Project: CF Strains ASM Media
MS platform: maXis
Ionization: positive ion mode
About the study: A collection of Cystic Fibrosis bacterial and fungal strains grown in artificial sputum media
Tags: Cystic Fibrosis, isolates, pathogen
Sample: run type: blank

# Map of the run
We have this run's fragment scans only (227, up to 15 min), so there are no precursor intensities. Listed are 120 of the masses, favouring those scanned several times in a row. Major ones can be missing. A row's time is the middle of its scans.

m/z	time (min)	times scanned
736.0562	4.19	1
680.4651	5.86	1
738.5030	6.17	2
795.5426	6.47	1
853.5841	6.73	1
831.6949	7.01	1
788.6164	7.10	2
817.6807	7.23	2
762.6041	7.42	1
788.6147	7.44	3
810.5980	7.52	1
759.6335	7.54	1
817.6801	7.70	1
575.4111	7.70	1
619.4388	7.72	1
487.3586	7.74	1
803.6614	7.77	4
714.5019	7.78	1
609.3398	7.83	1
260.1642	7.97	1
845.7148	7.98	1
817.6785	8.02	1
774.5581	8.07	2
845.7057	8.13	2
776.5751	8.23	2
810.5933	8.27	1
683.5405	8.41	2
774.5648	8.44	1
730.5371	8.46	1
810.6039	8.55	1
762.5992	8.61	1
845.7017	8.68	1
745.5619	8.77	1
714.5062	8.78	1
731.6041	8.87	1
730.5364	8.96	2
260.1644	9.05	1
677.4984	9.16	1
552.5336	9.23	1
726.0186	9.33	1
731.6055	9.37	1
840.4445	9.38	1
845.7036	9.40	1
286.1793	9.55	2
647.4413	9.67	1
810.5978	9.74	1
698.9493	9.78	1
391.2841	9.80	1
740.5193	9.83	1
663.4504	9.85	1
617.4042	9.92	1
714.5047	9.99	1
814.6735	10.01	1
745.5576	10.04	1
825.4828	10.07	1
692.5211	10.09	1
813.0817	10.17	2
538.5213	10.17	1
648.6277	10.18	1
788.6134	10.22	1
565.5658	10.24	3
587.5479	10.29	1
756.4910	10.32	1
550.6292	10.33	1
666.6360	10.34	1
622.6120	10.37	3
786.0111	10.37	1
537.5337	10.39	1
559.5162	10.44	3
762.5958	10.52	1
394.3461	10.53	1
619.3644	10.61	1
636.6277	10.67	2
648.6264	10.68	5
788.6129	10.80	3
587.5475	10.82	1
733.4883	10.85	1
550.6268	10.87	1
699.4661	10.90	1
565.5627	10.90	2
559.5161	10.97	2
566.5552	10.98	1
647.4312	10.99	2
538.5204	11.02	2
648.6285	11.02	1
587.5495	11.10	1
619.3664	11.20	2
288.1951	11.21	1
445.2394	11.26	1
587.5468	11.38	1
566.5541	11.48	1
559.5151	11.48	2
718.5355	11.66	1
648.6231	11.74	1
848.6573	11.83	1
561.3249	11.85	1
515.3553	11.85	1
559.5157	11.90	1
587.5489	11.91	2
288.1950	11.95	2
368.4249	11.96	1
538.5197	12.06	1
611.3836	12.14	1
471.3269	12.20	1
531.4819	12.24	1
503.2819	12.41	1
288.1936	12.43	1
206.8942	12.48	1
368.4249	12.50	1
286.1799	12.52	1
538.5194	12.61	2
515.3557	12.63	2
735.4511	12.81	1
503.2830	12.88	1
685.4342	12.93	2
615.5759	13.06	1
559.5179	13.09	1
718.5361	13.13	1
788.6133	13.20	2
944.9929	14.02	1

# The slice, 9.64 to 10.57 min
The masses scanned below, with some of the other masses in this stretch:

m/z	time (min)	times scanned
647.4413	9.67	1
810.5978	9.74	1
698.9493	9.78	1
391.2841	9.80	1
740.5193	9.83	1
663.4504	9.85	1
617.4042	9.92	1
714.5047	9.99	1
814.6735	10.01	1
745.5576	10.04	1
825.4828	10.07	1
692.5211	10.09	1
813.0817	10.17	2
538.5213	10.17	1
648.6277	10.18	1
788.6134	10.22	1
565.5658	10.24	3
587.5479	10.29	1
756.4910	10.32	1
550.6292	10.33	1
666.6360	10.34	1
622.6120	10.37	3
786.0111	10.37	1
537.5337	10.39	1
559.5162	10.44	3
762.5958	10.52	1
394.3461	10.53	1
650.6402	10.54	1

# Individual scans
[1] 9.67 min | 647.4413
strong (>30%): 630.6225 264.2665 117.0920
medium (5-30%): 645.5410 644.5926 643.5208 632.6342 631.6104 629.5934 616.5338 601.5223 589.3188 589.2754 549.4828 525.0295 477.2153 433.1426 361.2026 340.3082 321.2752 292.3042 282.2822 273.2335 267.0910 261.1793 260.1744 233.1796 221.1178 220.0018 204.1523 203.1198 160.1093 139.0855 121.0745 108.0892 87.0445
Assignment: Low-mass fragments fit 117.0920 C6H13O2+, 87.0445 C4H7O2+.

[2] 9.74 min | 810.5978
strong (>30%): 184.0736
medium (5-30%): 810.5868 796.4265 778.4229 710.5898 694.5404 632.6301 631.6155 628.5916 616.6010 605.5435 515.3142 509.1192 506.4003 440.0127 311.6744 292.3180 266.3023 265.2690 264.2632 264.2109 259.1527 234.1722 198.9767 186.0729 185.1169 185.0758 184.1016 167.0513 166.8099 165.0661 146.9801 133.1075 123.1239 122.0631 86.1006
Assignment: Probably PC 38:4, C46H84NO8P, as [M+H]+.
Peak formulas, by exact mass:
- 616.6010 = C41H78NO2+
- 515.3142 = C27H48O7P+
- 506.4003 = C27H57NO5P+
- 259.1527 = C13H23O5+
- 185.1169 = C10H17O3+

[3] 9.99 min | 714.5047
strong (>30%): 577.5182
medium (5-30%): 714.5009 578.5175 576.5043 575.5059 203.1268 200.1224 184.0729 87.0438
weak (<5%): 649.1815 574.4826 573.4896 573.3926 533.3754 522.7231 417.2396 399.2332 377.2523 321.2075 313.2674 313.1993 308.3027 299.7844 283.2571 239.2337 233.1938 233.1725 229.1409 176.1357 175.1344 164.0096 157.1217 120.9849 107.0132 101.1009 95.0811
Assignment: Probably PE 32:0, C37H74NO8P, as [M+Na]+. This ion alone may not settle the call.
Peak formulas, by exact mass:
- 714.5009 = C37H74NNaO8P+ precursor
- 578.5175 = C36H68NO4+
- 577.5182 = C35H70NaO4+
- 203.1268 = C10H19O4+
- 87.0438 = C4H7O2+

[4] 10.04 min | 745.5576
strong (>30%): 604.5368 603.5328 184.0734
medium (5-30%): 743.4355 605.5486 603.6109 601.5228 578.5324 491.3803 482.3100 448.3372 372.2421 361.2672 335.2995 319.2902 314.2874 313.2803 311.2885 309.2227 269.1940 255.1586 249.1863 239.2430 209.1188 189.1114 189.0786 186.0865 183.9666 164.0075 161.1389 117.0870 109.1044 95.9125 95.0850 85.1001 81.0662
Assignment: Low-mass fragments fit 161.1389 C6H17N4O+, 85.1001 C6H13+.

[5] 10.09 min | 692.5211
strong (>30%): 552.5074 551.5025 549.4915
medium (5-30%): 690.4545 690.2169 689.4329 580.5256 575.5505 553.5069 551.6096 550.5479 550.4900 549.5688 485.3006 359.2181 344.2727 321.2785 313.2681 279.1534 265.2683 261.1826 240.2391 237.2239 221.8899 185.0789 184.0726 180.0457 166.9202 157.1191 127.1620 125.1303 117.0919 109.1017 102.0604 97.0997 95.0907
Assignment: Tentative composition C37H75NO8P+.
Peak formulas, by exact mass:
- 551.5025 = C35H67O4+
- 549.4915 = C35H65O4+
- 359.2181 = C15H36O7P+
- 321.2785 = C21H37O2+
- 117.0919 = C6H13O2+
- 109.1017 = C8H13+

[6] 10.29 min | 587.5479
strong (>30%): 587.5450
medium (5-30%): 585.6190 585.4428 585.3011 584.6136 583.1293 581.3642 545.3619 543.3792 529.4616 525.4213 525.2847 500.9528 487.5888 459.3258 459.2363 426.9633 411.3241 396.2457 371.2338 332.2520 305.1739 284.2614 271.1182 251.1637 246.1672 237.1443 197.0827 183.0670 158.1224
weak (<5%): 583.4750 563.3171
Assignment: Tentative composition C36H72N2NaO2+. This ion alone may not settle the call.

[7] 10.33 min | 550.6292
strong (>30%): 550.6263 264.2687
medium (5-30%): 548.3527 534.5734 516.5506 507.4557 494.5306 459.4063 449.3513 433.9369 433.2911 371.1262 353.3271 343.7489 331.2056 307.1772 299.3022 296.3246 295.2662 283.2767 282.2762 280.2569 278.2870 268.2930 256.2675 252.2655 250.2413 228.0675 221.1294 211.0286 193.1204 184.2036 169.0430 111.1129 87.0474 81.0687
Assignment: Tentative composition C38H80N+. Much of the strong signal is not assigned to this ion.

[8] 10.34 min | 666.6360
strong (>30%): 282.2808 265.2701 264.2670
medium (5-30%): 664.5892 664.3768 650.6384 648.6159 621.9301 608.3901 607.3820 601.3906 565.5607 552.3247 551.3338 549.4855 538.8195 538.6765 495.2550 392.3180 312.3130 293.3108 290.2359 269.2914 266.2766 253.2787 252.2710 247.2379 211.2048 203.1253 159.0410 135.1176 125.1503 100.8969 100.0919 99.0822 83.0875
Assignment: Probably Cer 42:1;O3, C42H83NO4, as [M+H]+. Much of the strong signal is not assigned to this ion.

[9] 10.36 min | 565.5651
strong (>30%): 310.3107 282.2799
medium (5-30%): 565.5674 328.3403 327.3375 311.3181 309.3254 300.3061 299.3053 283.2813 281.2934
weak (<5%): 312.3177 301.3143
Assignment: [M+H]+ of C36H72N2O2; probably N-[2-(hexadecanoylamino)ethyl]octadecanamide, CCCCCCCCCCCCCCCCCC(=O)NCCNC(=O)CCCCCCCCCCCCCCC or a near isomer.
Peak formulas, by exact mass:
- 565.5674 = C36H73N2O2+ precursor
- 327.3375 = C20H43N2O+
- 310.3107 = C20H40NO+
- 309.3254 = C20H41N2+
- 299.3053 = C18H39N2O+
- 282.2799 = C18H36NO+
- 281.2934 = C18H37N2+

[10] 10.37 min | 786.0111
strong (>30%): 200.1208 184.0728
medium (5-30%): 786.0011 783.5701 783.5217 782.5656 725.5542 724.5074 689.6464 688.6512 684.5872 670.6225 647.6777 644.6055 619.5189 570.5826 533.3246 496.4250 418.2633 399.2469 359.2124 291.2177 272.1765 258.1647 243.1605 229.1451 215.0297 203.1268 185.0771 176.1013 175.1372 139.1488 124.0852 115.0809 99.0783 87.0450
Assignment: Low-mass fragments fit 139.1488 C10H19+, 87.0450 C4H7O2+.

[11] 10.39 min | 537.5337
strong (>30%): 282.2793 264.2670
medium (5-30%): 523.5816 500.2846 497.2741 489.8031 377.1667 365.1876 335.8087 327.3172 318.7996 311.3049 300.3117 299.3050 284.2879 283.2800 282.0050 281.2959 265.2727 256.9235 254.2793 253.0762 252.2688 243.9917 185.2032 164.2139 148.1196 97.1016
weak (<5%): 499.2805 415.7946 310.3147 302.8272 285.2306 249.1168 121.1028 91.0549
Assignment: Tentative composition C34H69N2O2+.
Ranked candidates for C34H68N2O2 [M+H]+:
- N-[2-(hexadecanoylamino)ethyl]hexadecanamide, CCCCCCCCCCCCCCCC(=O)NCCNC(=O)CCCCCCCCCCCCCCC, p=32%
- N-(2-aminoethyl)-N-hexadecanoylhexadecanamide, CCCCCCCCCCCCCCCC(=O)N(CCN)C(=O)CCCCCCCCCCCCCCC, p=4%
- other, p=64%
Peak formulas, by exact mass:
- 311.3049 = C19H39N2O+
- 299.3050 = C18H39N2O+
- 282.2793 = C18H36NO+
- 281.2959 = C18H37N2+
- 264.2670 = C18H34N+
- 252.2688 = C17H34N+
- 97.1016 = C7H13+
- 91.0549 = C7H7+

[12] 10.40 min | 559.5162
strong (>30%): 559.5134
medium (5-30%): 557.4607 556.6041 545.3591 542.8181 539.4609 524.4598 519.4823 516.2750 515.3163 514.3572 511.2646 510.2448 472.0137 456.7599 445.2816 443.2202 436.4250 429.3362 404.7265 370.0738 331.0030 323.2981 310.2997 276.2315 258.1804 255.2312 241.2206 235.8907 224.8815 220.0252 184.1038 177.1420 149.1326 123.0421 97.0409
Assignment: Tentative composition C34H68N2NaO2+. This ion alone may not settle the call.

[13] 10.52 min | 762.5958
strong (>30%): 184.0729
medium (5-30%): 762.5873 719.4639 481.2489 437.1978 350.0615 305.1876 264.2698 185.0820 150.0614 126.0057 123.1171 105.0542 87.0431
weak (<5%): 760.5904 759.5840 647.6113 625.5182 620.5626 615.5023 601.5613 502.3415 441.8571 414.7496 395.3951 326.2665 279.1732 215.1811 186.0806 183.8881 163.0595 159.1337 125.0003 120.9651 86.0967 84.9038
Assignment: Probably PC 34:0, C42H84NO8P, as [M+H]+.
Peak formulas, by exact mass:
- 647.6113 = C39H84O4P+
- 620.5626 = C39H74NO4+
- 615.5023 = C39H67O5+
- 326.2665 = C19H36NO3+
- 264.2698 = C18H34N+
- 215.1811 = C16H23+
- 185.0820 = C9H13O4+
- 163.0595 = C6H11O5+
- 125.0003 = C2H6O4P+
- 123.1171 = C9H15+
- 105.0542 = C4H9O3+
- 87.0431 = C4H7O2+
- 86.0967 = C5H12N+

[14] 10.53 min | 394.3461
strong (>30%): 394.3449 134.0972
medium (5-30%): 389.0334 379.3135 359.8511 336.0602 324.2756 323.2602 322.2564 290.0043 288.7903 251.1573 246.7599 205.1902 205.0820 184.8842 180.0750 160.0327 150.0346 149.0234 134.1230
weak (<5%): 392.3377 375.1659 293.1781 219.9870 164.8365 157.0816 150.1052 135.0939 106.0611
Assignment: [M+H]+ of C28H43N; a weak lead is DODPA, CC(C)(C)CC(C)(C)c1ccc(Nc2ccc(C(C)(C)CC(C)(C)C)cc2)cc1 or something close to it.

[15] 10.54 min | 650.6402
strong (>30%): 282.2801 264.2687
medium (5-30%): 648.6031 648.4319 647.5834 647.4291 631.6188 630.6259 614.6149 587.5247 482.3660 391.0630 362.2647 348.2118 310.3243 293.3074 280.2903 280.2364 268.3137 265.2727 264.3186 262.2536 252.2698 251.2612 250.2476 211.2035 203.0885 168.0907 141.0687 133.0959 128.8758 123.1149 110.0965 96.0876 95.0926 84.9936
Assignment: Tentatively the lipid Cer 42:1;O2 (C42H83NO3, [M+H]+).
Peak formulas, by exact mass:
- 282.2801 = C18H36NO+
- 264.2687 = C18H34N+
- 262.2536 = C18H32N+
- 252.2698 = C17H34N+
- 110.0965 = C7H12N+

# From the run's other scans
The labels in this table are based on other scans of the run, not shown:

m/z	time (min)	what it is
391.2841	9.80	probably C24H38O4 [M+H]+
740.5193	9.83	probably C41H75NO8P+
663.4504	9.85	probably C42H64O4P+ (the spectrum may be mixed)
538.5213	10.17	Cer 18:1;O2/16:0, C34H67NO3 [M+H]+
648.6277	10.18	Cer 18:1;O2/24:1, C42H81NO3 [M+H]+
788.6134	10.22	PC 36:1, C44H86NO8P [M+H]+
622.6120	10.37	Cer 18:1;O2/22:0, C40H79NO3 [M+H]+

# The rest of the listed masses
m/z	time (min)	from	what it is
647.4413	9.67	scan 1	unknown
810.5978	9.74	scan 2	likely PC 38:4, C46H84NO8P [M+H]+
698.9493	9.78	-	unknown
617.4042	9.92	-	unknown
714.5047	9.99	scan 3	likely PE 32:0, C37H74NO8P [M+Na]+
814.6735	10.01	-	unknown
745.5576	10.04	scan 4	unknown
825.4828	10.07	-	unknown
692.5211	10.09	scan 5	tentatively C37H75NO8P+
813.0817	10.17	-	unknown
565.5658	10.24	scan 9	likely N-[2-(hexadecanoylamino)ethyl]octadecanamide or an isomer, C36H72N2O2 [M+H]+, usually a lab contaminant
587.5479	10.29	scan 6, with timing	probably [M+Na]+ of the molecule that gives 565.5658 (likely N-[2-(hexadecanoylamino)ethyl]octadecanamide or an isomer), usually a lab contaminant
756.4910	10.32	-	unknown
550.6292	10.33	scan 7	tentatively C38H80N+ (the spectrum may be mixed)
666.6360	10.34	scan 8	likely Cer 42:1;O3, C42H83NO4 [M+H]+ (the spectrum may be mixed)
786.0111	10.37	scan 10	unknown
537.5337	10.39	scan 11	tentatively C34H69N2O2+
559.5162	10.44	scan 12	tentatively C34H68N2NaO2+
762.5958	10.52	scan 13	likely PC 34:0, C42H84NO8P [M+H]+
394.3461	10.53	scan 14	tentatively DODPA or an isomer, C28H43N [M+H]+, usually a lab contaminant
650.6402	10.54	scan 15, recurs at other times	tentatively Cer 42:1;O2, C42H83NO3 [M+H]+ (perhaps background, or a peak's tail)

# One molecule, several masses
- At 10.24 min, 2 masses probably come from one molecule, likely N-[2-(hexadecanoylamino)ethyl]octadecanamide or an isomer (C36H72N2O2), usually a lab contaminant: 565.5658 [M+H]+ and 587.5479 [M+Na]+.